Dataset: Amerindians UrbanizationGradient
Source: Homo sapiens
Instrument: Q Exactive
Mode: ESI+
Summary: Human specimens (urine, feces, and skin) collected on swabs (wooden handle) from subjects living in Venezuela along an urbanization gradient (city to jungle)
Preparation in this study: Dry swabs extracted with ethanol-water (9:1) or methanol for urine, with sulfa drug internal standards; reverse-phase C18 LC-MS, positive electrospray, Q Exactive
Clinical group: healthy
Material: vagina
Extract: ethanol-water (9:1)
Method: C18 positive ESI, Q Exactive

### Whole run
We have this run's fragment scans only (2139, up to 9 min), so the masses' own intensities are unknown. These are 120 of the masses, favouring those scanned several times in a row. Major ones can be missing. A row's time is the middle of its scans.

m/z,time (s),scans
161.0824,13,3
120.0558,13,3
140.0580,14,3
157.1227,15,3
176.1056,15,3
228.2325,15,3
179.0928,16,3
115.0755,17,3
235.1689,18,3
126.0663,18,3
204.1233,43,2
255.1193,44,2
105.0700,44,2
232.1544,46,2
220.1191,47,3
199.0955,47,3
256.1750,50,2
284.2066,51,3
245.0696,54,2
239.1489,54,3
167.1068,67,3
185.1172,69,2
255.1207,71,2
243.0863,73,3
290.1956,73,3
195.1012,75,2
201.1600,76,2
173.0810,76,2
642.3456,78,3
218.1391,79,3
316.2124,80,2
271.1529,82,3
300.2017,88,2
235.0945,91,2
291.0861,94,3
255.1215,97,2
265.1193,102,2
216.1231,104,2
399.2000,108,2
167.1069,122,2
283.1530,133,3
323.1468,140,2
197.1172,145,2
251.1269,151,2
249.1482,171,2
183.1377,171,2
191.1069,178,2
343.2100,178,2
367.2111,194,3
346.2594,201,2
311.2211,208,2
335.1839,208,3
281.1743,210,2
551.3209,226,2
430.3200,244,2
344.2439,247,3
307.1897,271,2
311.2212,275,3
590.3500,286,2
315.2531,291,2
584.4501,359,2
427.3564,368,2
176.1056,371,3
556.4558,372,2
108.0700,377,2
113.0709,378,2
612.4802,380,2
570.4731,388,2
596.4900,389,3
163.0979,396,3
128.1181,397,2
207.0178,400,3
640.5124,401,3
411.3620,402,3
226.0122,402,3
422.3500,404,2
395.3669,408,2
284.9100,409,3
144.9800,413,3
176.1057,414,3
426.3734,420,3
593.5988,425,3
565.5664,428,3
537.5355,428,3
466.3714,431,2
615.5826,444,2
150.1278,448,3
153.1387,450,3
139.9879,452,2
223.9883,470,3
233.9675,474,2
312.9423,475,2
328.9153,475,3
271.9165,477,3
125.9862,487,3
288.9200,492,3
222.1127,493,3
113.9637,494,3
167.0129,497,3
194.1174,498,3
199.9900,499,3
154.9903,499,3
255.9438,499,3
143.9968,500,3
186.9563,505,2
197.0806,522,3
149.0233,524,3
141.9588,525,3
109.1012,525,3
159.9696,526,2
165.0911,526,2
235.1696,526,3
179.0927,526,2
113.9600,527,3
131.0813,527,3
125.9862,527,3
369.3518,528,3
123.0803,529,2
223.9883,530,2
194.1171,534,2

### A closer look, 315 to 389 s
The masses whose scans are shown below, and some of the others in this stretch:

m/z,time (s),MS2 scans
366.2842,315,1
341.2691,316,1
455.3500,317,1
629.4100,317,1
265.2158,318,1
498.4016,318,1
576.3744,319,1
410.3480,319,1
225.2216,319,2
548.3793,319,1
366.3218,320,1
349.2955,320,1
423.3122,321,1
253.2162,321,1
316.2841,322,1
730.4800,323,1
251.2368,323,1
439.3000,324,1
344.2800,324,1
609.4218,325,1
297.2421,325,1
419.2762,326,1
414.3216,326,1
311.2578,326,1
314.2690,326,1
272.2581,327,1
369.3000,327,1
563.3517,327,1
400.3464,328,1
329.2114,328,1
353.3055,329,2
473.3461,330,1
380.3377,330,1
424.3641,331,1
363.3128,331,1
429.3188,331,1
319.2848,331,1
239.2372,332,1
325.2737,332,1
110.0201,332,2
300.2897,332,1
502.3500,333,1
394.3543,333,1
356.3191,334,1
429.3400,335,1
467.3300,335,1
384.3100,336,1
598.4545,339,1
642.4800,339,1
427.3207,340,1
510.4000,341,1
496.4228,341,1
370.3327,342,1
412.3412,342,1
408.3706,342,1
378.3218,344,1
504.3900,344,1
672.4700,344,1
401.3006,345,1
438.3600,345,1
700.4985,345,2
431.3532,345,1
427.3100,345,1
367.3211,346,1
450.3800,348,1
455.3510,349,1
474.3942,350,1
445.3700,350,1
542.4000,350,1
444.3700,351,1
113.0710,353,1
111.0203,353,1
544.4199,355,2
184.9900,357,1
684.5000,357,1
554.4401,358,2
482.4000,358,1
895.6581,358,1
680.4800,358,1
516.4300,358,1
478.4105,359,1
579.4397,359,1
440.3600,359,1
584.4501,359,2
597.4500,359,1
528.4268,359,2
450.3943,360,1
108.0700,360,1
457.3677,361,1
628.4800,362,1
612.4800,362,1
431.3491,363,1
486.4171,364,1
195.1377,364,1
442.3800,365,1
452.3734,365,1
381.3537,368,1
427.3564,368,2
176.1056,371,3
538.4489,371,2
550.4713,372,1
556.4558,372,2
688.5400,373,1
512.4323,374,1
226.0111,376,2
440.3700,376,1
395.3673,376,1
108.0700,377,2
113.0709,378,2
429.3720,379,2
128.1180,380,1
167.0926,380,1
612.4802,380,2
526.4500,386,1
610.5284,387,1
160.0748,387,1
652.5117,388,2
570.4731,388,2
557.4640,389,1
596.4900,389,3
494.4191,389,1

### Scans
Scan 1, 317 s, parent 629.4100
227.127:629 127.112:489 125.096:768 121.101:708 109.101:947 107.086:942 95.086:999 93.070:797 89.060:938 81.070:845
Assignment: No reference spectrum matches. Ranked ion formulas (unconfirmed): C30H61O13+, score 0.12. Fragments with one fitting formula: 109.101 C8H13+, 107.086 C8H11+, 95.086 C7H11+, 93.070 C7H9+, 89.060 C4H9O2+, 81.070 C6H9+. Possible markers: 89.060 (polyethylene glycol unit).

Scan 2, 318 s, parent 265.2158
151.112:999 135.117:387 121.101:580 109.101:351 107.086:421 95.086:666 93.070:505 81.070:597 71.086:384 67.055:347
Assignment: Ion formula C17H29O2+; adduct and structure open. Estimated probability 0.99.
Peak formulas, by exact mass: 151.112 C10H15O+ (C7H14O lost); 135.117 C10H15+ (C7H14O2 lost); 109.101 C8H13+ (C9H16O2 lost); 107.086 C8H11+ (C9H18O2 lost); 95.086 C7H11+ (C10H18O2 lost); 93.070 C7H9+ (C10H20O2 lost); 81.070 C6H9+ (C11H20O2 lost); 71.086 C5H11+ (C12H18O2 lost); 67.055 C5H7+ (C12H22O2 lost)

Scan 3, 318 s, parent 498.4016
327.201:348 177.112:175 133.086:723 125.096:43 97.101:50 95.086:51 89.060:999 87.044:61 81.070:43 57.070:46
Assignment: Ion C25H56NO8+, likely [M+NH4]+ of C25H52O8; structure open. Estimated probability 0.95.
Possible structures for C25H52O8 [M+NH4]+ (probability): CCCCCCCCCCCOCCOCCOCCOCCOCCOCCOCCO 10%; CCCCCCCCCC(C)OCCOCCOCCOCCOCCOCCOCCO (in silico) 3%; other 87%
Peak formulas, by exact mass: 327.201 C14H31O8+ (C11H25N lost); 177.112 C8H17O4+; 97.101 C7H13+; 95.086 C7H11+; 89.060 C4H9O2+; 87.044 C4H7O2+; 81.070 C6H9+; 57.070 C4H9+

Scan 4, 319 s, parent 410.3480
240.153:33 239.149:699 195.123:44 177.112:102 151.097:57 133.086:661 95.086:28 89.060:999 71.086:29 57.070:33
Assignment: Ion C21H48NO6+, likely [M+NH4]+ of C21H44O6; structure open. Estimated probability 0.98.
Possible structures for C21H44O6 [M+NH4]+ (probability): 2-[2-[2-[2-(2-undecoxyethoxy)ethoxy]ethoxy]ethoxy]ethanol, CCCCCCCCCCCOCCOCCOCCOCCOCCO 43%; CCCCCCCCCC(C)OCCOCCOCCOCCOCCO 19%; CCCCCCCCC(CC)OCCOCCOCCOCCOCCO 6%; other 32%
Peak formulas, by exact mass: 239.149 C10H23O6+ (C11H25N lost); 195.123 C8H19O5+; 151.097 C6H15O4+

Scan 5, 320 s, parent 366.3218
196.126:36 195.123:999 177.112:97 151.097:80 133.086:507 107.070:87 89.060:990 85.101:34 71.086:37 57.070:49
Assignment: Ion C19H44NO5+, likely [M+NH4]+ of C19H40O5; structure open. Estimated probability 0.99.
Possible structures for C19H40O5 [M+NH4]+ (probability): 2-[2-[2-(2-undecoxyethoxy)ethoxy]ethoxy]ethanol, CCCCCCCCCCCOCCOCCOCCOCCO 49%; other 51%
Peak formulas, by exact mass: 195.123 C8H19O5+ (C11H25N lost); 151.097 C6H15O4+; 107.070 C4H11O3+; 57.070 C4H9+

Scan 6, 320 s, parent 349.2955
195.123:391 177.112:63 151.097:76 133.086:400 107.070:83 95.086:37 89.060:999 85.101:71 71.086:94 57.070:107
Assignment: Comes out with scan 5, and together they fit one molecule, C19H40O5, as [M+NH4]+ there and [M+H]+ here. The ion is then C19H41O5+.
Peak formulas, by exact mass: 195.123 C8H19O5+ (C11H22 lost); 151.097 C6H15O4+ (C13H26O lost); 107.070 C4H11O3+; 85.101 C6H13+; 71.086 C5H11+; 57.070 C4H9+

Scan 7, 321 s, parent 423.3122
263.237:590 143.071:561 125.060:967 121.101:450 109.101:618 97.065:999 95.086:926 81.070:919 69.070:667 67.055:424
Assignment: Ion C25H43O5+, likely [M+H]+ of C25H42O5; structure open. Estimated probability 0.80.
Peak formulas, by exact mass: 263.237 C18H31O+ (C7H12O4 lost); 143.071 C7H11O3+; 125.060 C7H9O2+; 109.101 C8H13+; 97.065 C6H9O+; 95.086 C7H11+; 81.070 C6H9+; 69.070 C5H9+; 67.055 C5H7+

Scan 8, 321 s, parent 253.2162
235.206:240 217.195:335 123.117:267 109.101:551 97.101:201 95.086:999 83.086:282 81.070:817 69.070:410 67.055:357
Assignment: Ion formula C16H29O2+; adduct and structure open. Estimated probability 1.00. Likely class: Fatty Acyls.
Peak formulas, by exact mass: 235.206 C16H27O+ (H2O lost); 217.195 C16H25+ (2 H2O lost); 123.117 C9H15+ (C7H14O2 lost); 109.101 C8H13+ (C8H16O2 lost); 97.101 C7H13+ (C9H16O2 lost); 95.086 C7H11+ (C9H18O2 lost); 83.086 C6H11+ (C10H18O2 lost); 81.070 C6H9+ (C10H20O2 lost); 69.070 C5H9+ (C11H20O2 lost); 67.055 C5H7+ (C11H22O2 lost)

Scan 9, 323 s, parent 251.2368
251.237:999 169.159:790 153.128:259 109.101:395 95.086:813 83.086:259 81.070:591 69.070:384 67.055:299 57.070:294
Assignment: Ion formula C17H31O+; adduct and structure open. Estimated probability 1.00.
Peak formulas, by exact mass: 251.237 precursor; 169.159 C11H21O+ (C6H10 lost); 153.128 C10H17O+ (C7H14 lost); 109.101 C8H13+ (C9H18O lost); 95.086 C7H11+ (C10H20O lost); 83.086 C6H11+ (C11H20O lost); 81.070 C6H9+ (C11H22O lost); 69.070 C5H9+ (C12H22O lost); 67.055 C5H7+ (C12H24O lost); 57.070 C4H9+ (C13H22O lost)

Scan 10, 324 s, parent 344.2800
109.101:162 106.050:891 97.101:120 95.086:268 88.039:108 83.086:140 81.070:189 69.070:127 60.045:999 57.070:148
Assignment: Ion formula C19H38NO4+; adduct and structure open. Estimated probability 1.00.
Peak formulas, by exact mass: 109.101 C8H13+; 106.050 C3H8NO3+; 97.101 C7H13+; 95.086 C7H11+; 88.039 C3H6NO2+; 83.086 C6H11+; 81.070 C6H9+; 69.070 C5H9+; 60.045 C2H6NO+; 57.070 C4H9+

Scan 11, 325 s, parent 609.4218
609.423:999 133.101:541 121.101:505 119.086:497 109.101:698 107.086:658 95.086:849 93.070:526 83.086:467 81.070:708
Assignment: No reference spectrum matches. Ranked ion formulas (unconfirmed): C31H61O11+, score 0.78; C32H57N4O7+, score 0.10. The first would be C31H60O11 as [M+H]+. Under C31H61O11+: fragments: 119.086 C9H11+, 109.101 C8H13+, 107.086 C8H11+, 95.086 C7H11+, 93.070 C7H9+, 83.086 C6H11+, 81.070 C6H9+.

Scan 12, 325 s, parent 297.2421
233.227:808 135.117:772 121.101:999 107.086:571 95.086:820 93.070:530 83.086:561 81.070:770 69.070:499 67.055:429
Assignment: Ion formula C18H33O3+; adduct and structure open. Estimated probability 1.00.
Peak formulas, by exact mass: 233.227 C17H29+ (CH2O2 + H2O lost); 135.117 C10H15+ (C8H18O3 lost); 107.086 C8H11+ (C10H22O3 lost); 95.086 C7H11+; 93.070 C7H9+; 83.086 C6H11+; 81.070 C6H9+; 69.070 C5H9+; 67.055 C5H7+

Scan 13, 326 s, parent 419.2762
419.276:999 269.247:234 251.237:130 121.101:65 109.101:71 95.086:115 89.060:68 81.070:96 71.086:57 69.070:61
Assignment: Ion C23H40NaO5+, likely [M+Na]+ of C23H40O5; structure open. This ion alone may not settle the call. Estimated probability 0.91.
Peak formulas, by exact mass: 419.276 precursor; 269.247 C17H33O2+ (C6H7NaO3 lost); 251.237 C17H31O+ (C6H9NaO4 lost); 109.101 C8H13+; 95.086 C7H11+; 81.070 C6H9+; 71.086 C5H11+; 69.070 C5H9+

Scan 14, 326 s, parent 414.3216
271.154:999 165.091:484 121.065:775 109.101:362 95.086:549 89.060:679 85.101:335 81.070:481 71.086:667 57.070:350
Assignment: Elutes with scan 13, and together they fit one molecule, C23H40O5, as [M+Na]+ there and [M+NH4]+ here. The ion is then C23H44NO5+.
Possible structures for C23H40O5 [M+NH4]+ (probability): Radiclonic acid, CCC(C)CC(C)CC(CO)CC(C)C=C(C)C=C(CC(C)C(=O)O)C(=O)O 20%; 5-[(1R,4R,5R)-1,4,5-trihydroxynonadec-8-ynyl]oxolan-2-one, CCCCCCCCCCC#CCCC(O)C(O)CCC(O)C1CCC(=O)O1 6%; other 74%
Peak formulas, by exact mass: 271.154 C14H23O5+ (C9H21N lost); 165.091 C10H13O2+; 121.065 C8H9O+; 109.101 C8H13+; 95.086 C7H11+; 85.101 C6H13+; 81.070 C6H9+; 71.086 C5H11+; 57.070 C4H9+

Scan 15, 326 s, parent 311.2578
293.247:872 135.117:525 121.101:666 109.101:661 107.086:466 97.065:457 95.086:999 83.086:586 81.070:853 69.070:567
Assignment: Ion formula C19H35O3+; adduct and structure open. Estimated probability 1.00.
Peak formulas, by exact mass: 293.247 C19H33O2+ (H2O lost); 135.117 C10H15+ (C9H20O3 lost); 109.101 C8H13+; 107.086 C8H11+; 97.065 C6H9O+; 95.086 C7H11+; 83.086 C6H11+; 81.070 C6H9+; 69.070 C5H9+

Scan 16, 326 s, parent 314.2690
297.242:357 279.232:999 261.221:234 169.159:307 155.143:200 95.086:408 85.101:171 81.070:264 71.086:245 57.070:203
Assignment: Ion formula C18H36NO3+; adduct and structure open. Estimated probability 1.00.
Peak formulas, by exact mass: 297.242 C18H33O3+ (NH3 lost); 279.232 C18H31O2+ (H2O + NH3 lost); 261.221 C18H29O+ (2 H2O + NH3 lost); 169.159 C11H21O+ (C7H15NO2 lost); 155.143 C10H19O+ (C8H17NO2 lost); 95.086 C7H11+; 85.101 C6H13+; 81.070 C6H9+; 71.086 C5H11+; 57.070 C4H9+

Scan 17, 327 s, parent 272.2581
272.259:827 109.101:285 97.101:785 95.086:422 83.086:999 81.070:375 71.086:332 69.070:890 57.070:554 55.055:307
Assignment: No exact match. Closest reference: FA 16:1 ([M+H]+ 255.2319), shifted by +17.0265 (+H3N). (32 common, 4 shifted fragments) That gives C16H34NO2+. Likely change: ammonia added, most simply the ammonium adduct of the same compound.
Peak formulas, by exact mass: 272.259 precursor; 109.101 C8H13+; 97.101 C7H13+ (C9H21NO2 lost); 95.086 C7H11+; 83.086 C6H11+ (C10H23NO2 lost); 81.070 C6H9+; 71.086 C5H11+; 69.070 C5H9+; 57.070 C4H9+; 55.055 C4H7+

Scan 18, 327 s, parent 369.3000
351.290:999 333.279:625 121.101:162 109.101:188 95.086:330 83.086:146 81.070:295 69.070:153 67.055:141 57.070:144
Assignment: Level 3: related to FA 18:2, with +C4H8O2 (+88.0524 Da). (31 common, 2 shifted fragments) Ion C22H41O4+, neutral C22H40O4. The formula is firmer than the structure.
Peak formulas, by exact mass: 351.290 C22H39O3+ (H2O lost); 333.279 C22H37O2+ (2 H2O lost); 109.101 C8H13+; 95.086 C7H11+; 83.086 C6H11+; 81.070 C6H9+; 69.070 C5H9+; 67.055 C5H7+; 57.070 C4H9+

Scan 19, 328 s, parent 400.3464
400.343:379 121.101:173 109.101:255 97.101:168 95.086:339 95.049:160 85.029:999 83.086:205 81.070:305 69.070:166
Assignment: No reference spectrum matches. No confident formula. Fragments with one fitting formula: 109.101 C8H13+, 97.101 C7H13+, 95.086 C7H11+, 85.029 C4H5O2+, 83.086 C6H11+, 81.070 C6H9+, 69.070 C5H9+.

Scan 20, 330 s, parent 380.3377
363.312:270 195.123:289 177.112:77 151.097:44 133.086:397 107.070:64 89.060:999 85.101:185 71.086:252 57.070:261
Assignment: Likely 3,6,9,12-Tetraoxatetracosan-1-ol, CCCCCCCCCCCCOCCOCCOCCOCCO or a close isomer (C20H42O5, [M+NH4]+). Estimated probability 0.80.
Peak formulas, by exact mass: 363.312 C20H43O5+ (NH3 lost); 195.123 C8H19O5+ (C12H27N lost); 151.097 C6H15O4+; 107.070 C4H11O3+; 85.101 C6H13+; 71.086 C5H11+; 57.070 C4H9+

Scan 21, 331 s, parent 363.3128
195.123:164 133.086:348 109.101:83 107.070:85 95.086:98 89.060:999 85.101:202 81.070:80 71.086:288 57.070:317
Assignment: Elutes with scan 20, and together they fit one molecule, C20H42O5, as [M+NH4]+ there and [M+H]+ here. Tentative: 3,6,9,12-Tetraoxatetracosan-1-ol (C20H42O5, [M+H]+), CCCCCCCCCCCCOCCOCCOCCOCCO, or a close isomer. Chain isomers are possible.
Peak formulas, by exact mass: 195.123 C8H19O5+ (C12H24 lost); 107.070 C4H11O3+; 85.101 C6H13+; 71.086 C5H11+; 57.070 C4H9+

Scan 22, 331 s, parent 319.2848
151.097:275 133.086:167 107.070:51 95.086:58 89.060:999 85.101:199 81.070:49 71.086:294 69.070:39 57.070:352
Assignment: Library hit: Triethylene Glycol Monododecyl Ether; C18H38O4; [M+H]+; CCCCCCCCCCCCOCCOCCOCCO. The spectrum does not place double bonds or branches.
Peak formulas, by exact mass: 151.097 C6H15O4+ (C12H24 lost); 107.070 C4H11O3+; 85.101 C6H13+; 71.086 C5H11+; 57.070 C4H9+

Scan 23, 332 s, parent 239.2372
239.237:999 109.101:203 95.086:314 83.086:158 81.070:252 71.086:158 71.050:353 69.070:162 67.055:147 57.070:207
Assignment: Ion formula C16H31O+; adduct and structure open. Estimated probability 1.00.
Peak formulas, by exact mass: 239.237 precursor; 109.101 C8H13+ (C8H18O lost); 95.086 C7H11+ (C9H20O lost); 83.086 C6H11+ (C10H20O lost); 81.070 C6H9+ (C10H22O lost); 71.086 C5H11+ (C11H20O lost); 71.050 C4H7O+ (C12H24 lost); 69.070 C5H9+ (C11H22O lost); 67.055 C5H7+ (C11H24O lost); 57.070 C4H9+ (C12H22O lost)

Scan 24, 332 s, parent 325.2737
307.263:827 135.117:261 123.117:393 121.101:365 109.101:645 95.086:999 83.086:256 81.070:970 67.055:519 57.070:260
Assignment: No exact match. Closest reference: 8-hydroxy-8-(3-octyloxiran-2-yl)octanoic acid, CCCCCCCCC1OC1C(O)CCCCCCC(=O)O ([M+H-H2O]+ 297.2424), shifted by +28.0313 (+C2H4). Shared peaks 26, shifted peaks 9. That gives C20H37O3+. Suggests C2H4 more (chain two carbons longer, or two methyls). Treat the relationship as a lead only.
Peak formulas, by exact mass: 307.263 C20H35O2+ (H2O lost); 135.117 C10H15+ (C10H22O3 lost); 123.117 C9H15+; 109.101 C8H13+; 95.086 C7H11+; 83.086 C6H11+; 81.070 C6H9+; 67.055 C5H7+; 57.070 C4H9+

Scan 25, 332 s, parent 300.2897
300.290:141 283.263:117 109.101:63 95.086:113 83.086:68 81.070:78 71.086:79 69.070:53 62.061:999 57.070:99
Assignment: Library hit: Palmitoylethanolamide; C18H37NO2; [M+H]+; CCCCCCCCCCCCCCCC(=O)NCCO. Chain, branch and double-bond positions are not determined.
Peak formulas, by exact mass: 300.290 precursor; 283.263 C18H35O2+ (NH3 lost); 109.101 C8H13+; 95.086 C7H11+; 83.086 C6H11+; 81.070 C6H9+; 71.086 C5H11+; 69.070 C5H9+; 62.061 C2H8NO+; 57.070 C4H9+

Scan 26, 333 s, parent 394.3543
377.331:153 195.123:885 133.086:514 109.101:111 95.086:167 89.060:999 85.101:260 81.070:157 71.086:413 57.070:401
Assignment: Ion C21H48NO5+, likely [M+NH4]+ of C21H44O5; structure open. Estimated probability 0.95.
Peak formulas, by exact mass: 195.123 C8H19O5+ (C13H29N lost); 109.101 C8H13+; 95.086 C7H11+; 85.101 C6H13+; 81.070 C6H9+; 71.086 C5H11+; 57.070 C4H9+

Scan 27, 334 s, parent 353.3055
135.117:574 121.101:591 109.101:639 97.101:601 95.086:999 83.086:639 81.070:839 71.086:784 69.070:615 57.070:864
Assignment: Level 3: related to FA 18:1, with +C4H6O (+70.0419 Da). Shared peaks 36, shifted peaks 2. Likely C22H40O3, observed as [M+H]+.
Peak formulas, by exact mass: 135.117 C10H15+; 109.101 C8H13+; 97.101 C7H13+; 95.086 C7H11+; 83.086 C6H11+; 81.070 C6H9+; 71.086 C5H11+; 69.070 C5H9+; 57.070 C4H9+

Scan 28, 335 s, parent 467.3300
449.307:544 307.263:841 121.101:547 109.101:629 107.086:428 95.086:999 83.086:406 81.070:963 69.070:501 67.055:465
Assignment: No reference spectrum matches. Ranked ion formulas (unconfirmed): C26H47N2O3S+, score 0.38. Fragments with one fitting formula: 109.101 C8H13+, 107.086 C8H11+, 95.086 C7H11+, 83.086 C6H11+, 81.070 C6H9+, 69.070 C5H9+, 67.055 C5H7+.

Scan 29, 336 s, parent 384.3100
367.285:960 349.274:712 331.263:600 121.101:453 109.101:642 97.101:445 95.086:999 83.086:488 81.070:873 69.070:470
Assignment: Ion C22H42NO4+, likely [M+NH4]+ of C22H38O4; structure open. Estimated probability 0.96.
Peak formulas, by exact mass: 367.285 C22H39O4+ (NH3 lost); 349.274 C22H37O3+ (H2O + NH3 lost); 331.263 C22H35O2+ (2 H2O + NH3 lost); 109.101 C8H13+; 97.101 C7H13+; 95.086 C7H11+; 83.086 C6H11+; 81.070 C6H9+; 69.070 C5H9+

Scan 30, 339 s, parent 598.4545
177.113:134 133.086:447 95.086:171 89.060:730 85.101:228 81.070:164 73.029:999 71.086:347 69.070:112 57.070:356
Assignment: Ion C30H64NO10+, likely [M+NH4]+ of C30H60O10; structure open. Estimated probability 0.98.
Possible structures for C30H60O10 [M+NH4]+ (probability): CCCCCCCCCCCCCC(=O)OCCOCCOCCOCCOCCOCCOCCOCCO 47%; other 53%
Peak formulas, by exact mass: 177.113 C8H17O4+; 95.086 C7H11+; 89.060 C4H9O2+; 85.101 C6H13+; 81.070 C6H9+; 73.029 C3H5O2+; 71.086 C5H11+; 69.070 C5H9+; 57.070 C4H9+

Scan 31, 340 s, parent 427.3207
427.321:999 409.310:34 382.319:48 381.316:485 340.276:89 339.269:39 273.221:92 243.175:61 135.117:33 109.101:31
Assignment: Ion formula C28H43O3+; adduct and structure open. Estimated probability 0.99.
Peak formulas, by exact mass: 427.321 precursor; 409.310 C28H41O2+ (H2O lost); 381.316 C27H41O+ (CH2O2 lost); 340.276 C24H36O+•; 339.269 C24H35O+ (C4H8O2 lost); 273.221 C19H29O+ (C9H14O2 lost); 243.175 C17H23O+ (C11H20O2 lost); 135.117 C10H15+; 109.101 C8H13+

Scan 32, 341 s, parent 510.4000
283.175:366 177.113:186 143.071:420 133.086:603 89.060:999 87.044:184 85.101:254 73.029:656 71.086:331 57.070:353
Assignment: Ion C26H56NO8+, likely [M+NH4]+ of C26H52O8; structure open. Estimated probability 0.90.
Possible structures for C26H52O8 [M+NH4]+ (probability): CCCCCCCCCCCCCC(=O)OCCOCCOCCOCCOCCOCCO 35%; CCCCCCCCCCCCCOCCOCCOCCOCCOCCOCCC(=O)O 6%; other 59%
Peak formulas, by exact mass: 283.175 C12H27O7+; 177.113 C8H17O4+; 143.071 C7H11O3+; 89.060 C4H9O2+; 87.044 C4H7O2+; 85.101 C6H13+; 73.029 C3H5O2+; 71.086 C5H11+; 57.070 C4H9+

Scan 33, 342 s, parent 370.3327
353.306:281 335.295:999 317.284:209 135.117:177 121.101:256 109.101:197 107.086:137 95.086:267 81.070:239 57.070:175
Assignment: Ion C22H44NO3+, likely [M+NH4]+ of C22H40O3; structure open. Estimated probability 0.98.
Peak formulas, by exact mass: 353.306 C22H41O3+ (NH3 lost); 335.295 C22H39O2+ (H2O + NH3 lost); 317.284 C22H37O+ (2 H2O + NH3 lost); 135.117 C10H15+; 109.101 C8H13+; 107.086 C8H11+; 95.086 C7H11+; 81.070 C6H9+; 57.070 C4H9+

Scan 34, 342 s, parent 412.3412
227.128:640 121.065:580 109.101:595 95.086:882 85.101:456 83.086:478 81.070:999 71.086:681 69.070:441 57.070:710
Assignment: Ion C24H46NO4+, likely [M+NH4]+ of C24H42O4; structure open. Estimated probability 0.99.
Peak formulas, by exact mass: 227.128 C12H19O4+ (C12H27N lost); 121.065 C8H9O+; 109.101 C8H13+; 95.086 C7H11+; 85.101 C6H13+; 83.086 C6H11+; 81.070 C6H9+; 71.086 C5H11+; 69.070 C5H9+; 57.070 C4H9+

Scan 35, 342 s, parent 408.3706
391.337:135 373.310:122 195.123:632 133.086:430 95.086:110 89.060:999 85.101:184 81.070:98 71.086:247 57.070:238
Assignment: Ion C22H50NO5+, likely [M+NH4]+ of C22H46O5; structure open. Estimated probability 0.92.
Possible structures for C22H46O5 [M+NH4]+ (probability): 2-[2-[2-(2-tetradecoxyethoxy)ethoxy]ethoxy]ethanol, CCCCCCCCCCCCCCOCCOCCOCCOCCO 44%; other 56%
Peak formulas, by exact mass: 195.123 C8H19O5+; 95.086 C7H11+; 85.101 C6H13+; 81.070 C6H9+; 71.086 C5H11+; 57.070 C4H9+

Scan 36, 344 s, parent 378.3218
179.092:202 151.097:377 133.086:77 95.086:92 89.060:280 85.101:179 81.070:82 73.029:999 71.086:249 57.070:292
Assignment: Ion C20H44NO5+, likely [M+NH4]+ of C20H40O5; structure open. Estimated probability 0.94.
Possible structures for C20H40O5 [M+NH4]+ (probability): CCCCCCCCCCCCCOCCOCCOCCOC=O (in silico) 17%; other 83%
Peak formulas, by exact mass: 179.092 C7H15O5+ (C13H29N lost); 151.097 C6H15O4+; 95.086 C7H11+; 85.101 C6H13+; 81.070 C6H9+; 73.029 C3H5O2+; 71.086 C5H11+; 57.070 C4H9+

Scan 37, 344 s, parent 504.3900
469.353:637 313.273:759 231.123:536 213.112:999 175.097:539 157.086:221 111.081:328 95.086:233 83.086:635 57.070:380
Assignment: Ion C27H54NO7+, likely [M+NH4]+ of C27H50O7; structure open. Estimated probability 1.00.
Peak formulas, by exact mass: 469.353 C27H49O6+ (H2O + NH3 lost); 313.273 C19H37O3+ (C8H17NO4 lost); 231.123 C11H19O5+; 213.112 C11H17O4+; 175.097 C8H15O4+; 157.086 C8H13O3+; 111.081 C7H11O+; 95.086 C7H11+; 83.086 C6H11+; 57.070 C4H9+

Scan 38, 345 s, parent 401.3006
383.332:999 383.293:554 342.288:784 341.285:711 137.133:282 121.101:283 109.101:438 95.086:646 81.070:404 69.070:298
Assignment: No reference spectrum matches. No confident formula. Fragments with one fitting formula: 137.133 C10H17+, 109.101 C8H13+, 95.086 C7H11+, 81.070 C6H9+, 69.070 C5H9+.

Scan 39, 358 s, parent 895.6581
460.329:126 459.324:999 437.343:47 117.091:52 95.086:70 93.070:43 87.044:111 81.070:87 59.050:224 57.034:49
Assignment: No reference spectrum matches. No confident formula. Fragments with one fitting formula: 95.086 C7H11+, 87.044 C4H7O2+, 81.070 C6H9+, 59.050 C3H7O+.

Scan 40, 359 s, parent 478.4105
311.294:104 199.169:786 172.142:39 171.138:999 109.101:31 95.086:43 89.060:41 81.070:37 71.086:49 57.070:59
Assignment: Ion C26H56NO6+, likely [M+NH4]+ of C26H52O6; structure open. Estimated probability 0.96. Likely class: Fatty Acyls.
Possible structures for C26H52O6 [M+NH4]+ (probability): 2-[2-[2-(2-octoxyethoxy)ethoxy]ethoxy]ethyl decanoate, CCCCCCCCCC(=O)OCCOCCOCCOCCOCCCCCCCC 7%; 2-[2-[2-(2-hydroxyethoxy)ethoxy]ethoxy]ethyl octadecanoate, CCCCCCCCCCCCCCCCCC(=O)OCCOCCOCCOCCO 6%; 2-[2-[2-(2-decoxyethoxy)ethoxy]ethoxy]ethyl octanoate, CCCCCCCCCCOCCOCCOCCOCCOC(=O)CCCCCCC 4%; other 83%
Peak formulas, by exact mass: 199.169 C12H23O2+; 171.138 C10H19O2+; 95.086 C7H11+; 71.086 C5H11+; 57.070 C4H9+

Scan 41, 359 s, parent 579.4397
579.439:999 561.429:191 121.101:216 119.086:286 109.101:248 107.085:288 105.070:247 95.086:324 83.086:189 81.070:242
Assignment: Ion formula C38H59O4+; adduct and structure open. Estimated probability 0.98.
Peak formulas, by exact mass: 579.439 precursor; 561.429 C38H57O3+ (H2O lost); 119.086 C9H11+; 109.101 C8H13+; 107.085 C8H11+; 105.070 C8H9+; 95.086 C7H11+; 83.086 C6H11+; 81.070 C6H9+

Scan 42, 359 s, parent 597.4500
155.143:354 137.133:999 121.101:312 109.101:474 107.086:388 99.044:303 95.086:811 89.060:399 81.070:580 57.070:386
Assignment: Ion formula C38H61O5+; adduct and structure open. This ion alone may not settle the call. Estimated probability 0.90.
Peak formulas, by exact mass: 155.143 C10H19O+; 137.133 C10H17+; 109.101 C8H13+; 107.086 C8H11+; 99.044 C5H7O2+; 95.086 C7H11+; 81.070 C6H9+; 57.070 C4H9+

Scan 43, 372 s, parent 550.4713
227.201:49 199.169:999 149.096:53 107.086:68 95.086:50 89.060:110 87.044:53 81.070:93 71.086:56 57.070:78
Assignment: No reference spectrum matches. Ranked ion formulas (unconfirmed): C30H64NO7+, score 0.25. Fragments with one fitting formula: 107.086 C8H11+, 89.060 C4H9O2+, 87.044 C4H7O2+, 81.070 C6H9+, 71.086 C5H11+, 57.070 C4H9+.

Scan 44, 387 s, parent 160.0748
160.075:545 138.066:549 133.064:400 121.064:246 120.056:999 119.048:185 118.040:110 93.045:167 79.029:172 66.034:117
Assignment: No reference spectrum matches. No confident formula. Precursor loses HCN to 133.064. Fragments with one fitting formula: 93.045 C5H5N2+, 66.034 C4H4N+.

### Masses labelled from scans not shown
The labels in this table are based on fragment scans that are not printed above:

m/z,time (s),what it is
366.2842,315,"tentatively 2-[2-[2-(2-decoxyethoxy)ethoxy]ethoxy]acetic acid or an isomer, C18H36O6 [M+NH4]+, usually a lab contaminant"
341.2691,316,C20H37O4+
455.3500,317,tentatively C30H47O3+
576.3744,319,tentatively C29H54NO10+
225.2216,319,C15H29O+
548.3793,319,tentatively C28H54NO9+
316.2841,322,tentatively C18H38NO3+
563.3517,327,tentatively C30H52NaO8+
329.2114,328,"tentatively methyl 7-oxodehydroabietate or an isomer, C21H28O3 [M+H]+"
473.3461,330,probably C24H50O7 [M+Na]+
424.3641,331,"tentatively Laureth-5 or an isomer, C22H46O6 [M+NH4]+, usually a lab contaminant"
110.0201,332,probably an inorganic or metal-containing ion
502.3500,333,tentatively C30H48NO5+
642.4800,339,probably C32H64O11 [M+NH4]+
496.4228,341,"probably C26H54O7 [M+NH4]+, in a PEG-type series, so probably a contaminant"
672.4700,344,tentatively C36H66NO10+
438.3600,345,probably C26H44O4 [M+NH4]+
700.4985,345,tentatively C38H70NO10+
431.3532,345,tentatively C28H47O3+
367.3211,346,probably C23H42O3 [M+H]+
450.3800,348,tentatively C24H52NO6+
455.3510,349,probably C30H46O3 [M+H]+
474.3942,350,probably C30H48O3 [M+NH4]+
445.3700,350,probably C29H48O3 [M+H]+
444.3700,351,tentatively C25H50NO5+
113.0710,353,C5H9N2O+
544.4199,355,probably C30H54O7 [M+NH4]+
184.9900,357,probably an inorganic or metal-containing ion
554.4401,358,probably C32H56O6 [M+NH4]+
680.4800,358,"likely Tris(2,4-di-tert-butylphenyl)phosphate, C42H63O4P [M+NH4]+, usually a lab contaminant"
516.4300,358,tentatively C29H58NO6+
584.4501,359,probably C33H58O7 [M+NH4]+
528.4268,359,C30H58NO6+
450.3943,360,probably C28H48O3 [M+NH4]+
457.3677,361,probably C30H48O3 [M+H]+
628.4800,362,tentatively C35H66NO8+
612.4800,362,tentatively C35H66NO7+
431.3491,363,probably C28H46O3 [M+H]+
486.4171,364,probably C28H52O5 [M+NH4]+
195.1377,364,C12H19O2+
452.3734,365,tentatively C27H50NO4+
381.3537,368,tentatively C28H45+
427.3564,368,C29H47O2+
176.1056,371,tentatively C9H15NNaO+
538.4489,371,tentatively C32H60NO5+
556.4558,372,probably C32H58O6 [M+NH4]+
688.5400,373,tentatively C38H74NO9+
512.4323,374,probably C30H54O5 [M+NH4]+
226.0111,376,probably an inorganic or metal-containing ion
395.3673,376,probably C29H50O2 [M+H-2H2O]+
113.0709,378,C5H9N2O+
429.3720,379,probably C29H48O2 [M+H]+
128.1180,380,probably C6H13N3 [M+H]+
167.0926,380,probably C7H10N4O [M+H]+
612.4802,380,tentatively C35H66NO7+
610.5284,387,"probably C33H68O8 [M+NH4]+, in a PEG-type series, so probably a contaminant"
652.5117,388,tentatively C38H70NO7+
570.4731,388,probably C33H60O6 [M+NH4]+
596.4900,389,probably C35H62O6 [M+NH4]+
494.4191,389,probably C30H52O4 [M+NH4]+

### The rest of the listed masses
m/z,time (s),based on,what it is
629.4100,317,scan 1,not assigned
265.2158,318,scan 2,C17H29O2+
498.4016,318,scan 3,probably C25H52O8 [M+NH4]+
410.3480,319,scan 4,probably C21H44O6 [M+NH4]+
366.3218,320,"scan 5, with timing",probably [M+NH4]+ of the molecule that gives 349.2955 (C19H40O5)
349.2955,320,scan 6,probably C19H40O5 [M+H]+
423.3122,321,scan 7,probably C25H42O5 [M+H]+
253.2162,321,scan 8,C16H29O2+
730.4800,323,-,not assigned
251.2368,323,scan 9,C17H31O+
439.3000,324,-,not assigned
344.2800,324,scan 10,C19H38NO4+
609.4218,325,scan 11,not assigned
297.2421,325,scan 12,C18H33O3+
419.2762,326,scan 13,probably C23H40O5 [M+Na]+
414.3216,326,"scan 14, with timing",probably [M+NH4]+ of the molecule that gives 419.2762 (C23H40O5)
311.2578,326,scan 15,C19H35O3+
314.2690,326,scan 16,C18H36NO3+
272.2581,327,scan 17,C16H34NO2+
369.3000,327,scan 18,C22H41O4+
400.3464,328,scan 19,not assigned
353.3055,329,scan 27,probably C22H40O3 [M+H]+
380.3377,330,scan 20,"likely 3,6,9,12-Tetraoxatetracosan-1-ol or an isomer, C20H42O5 [M+NH4]+, usually a lab contaminant"
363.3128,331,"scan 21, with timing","probably [M+H]+ of the molecule that gives 380.3377 (likely 3,6,9,12-Tetraoxatetracosan-1-ol or an isomer), usually a lab contaminant"
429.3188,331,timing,"probably [M+Na]+ of the molecule that gives 424.3641 (tentatively Laureth-5 or an isomer), usually a lab contaminant"
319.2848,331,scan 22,"putatively Triethylene Glycol Monododecyl Ether or an isomer, C18H38O4 [M+H]+, usually a lab contaminant"
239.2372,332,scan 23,C16H31O+
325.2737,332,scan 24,C20H37O3+
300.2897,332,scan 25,"putatively Palmitoylethanolamide or an isomer, C18H37NO2 [M+H]+"
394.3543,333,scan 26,probably C21H44O5 [M+NH4]+
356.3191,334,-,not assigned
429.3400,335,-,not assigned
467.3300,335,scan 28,not assigned
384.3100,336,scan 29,probably C22H38O4 [M+NH4]+
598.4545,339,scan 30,probably C30H60O10 [M+NH4]+
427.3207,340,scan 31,C28H43O3+
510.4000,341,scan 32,probably C26H52O8 [M+NH4]+
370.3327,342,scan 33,probably C22H40O3 [M+NH4]+
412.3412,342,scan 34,probably C24H42O4 [M+NH4]+
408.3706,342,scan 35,"probably C22H46O5 [M+NH4]+, in a PEG-type series, so probably a contaminant"
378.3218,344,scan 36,probably C20H40O5 [M+NH4]+
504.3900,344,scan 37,probably C27H50O7 [M+NH4]+
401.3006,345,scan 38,not assigned
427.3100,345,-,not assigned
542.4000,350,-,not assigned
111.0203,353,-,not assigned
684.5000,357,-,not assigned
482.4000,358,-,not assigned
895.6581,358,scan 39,not assigned
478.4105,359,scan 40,probably C26H52O6 [M+NH4]+
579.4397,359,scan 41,C38H59O4+
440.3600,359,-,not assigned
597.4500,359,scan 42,probably C38H61O5+
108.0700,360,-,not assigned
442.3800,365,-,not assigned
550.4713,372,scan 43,not assigned
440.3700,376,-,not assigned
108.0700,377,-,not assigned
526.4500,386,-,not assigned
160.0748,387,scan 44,not assigned
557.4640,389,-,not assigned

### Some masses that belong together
- At 320 s, 2 masses probably come from one molecule, C19H40O5: 349.2955 [M+H]+ and 366.3218 [M+NH4]+.
- At 326 s, 2 masses probably come from one molecule, C23H40O5: 419.2762 [M+Na]+ and 414.3216 [M+NH4]+.
- At 330 s, 2 masses probably come from one molecule, likely 3,6,9,12-Tetraoxatetracosan-1-ol or an isomer (C20H42O5), usually a lab contaminant: 380.3377 [M+NH4]+ and 363.3128 [M+H]+.
- At 331 s, 2 masses probably come from one molecule, tentatively Laureth-5 or an isomer (C22H46O6), usually a lab contaminant: 424.3641 [M+NH4]+ and 429.3188 [M+Na]+.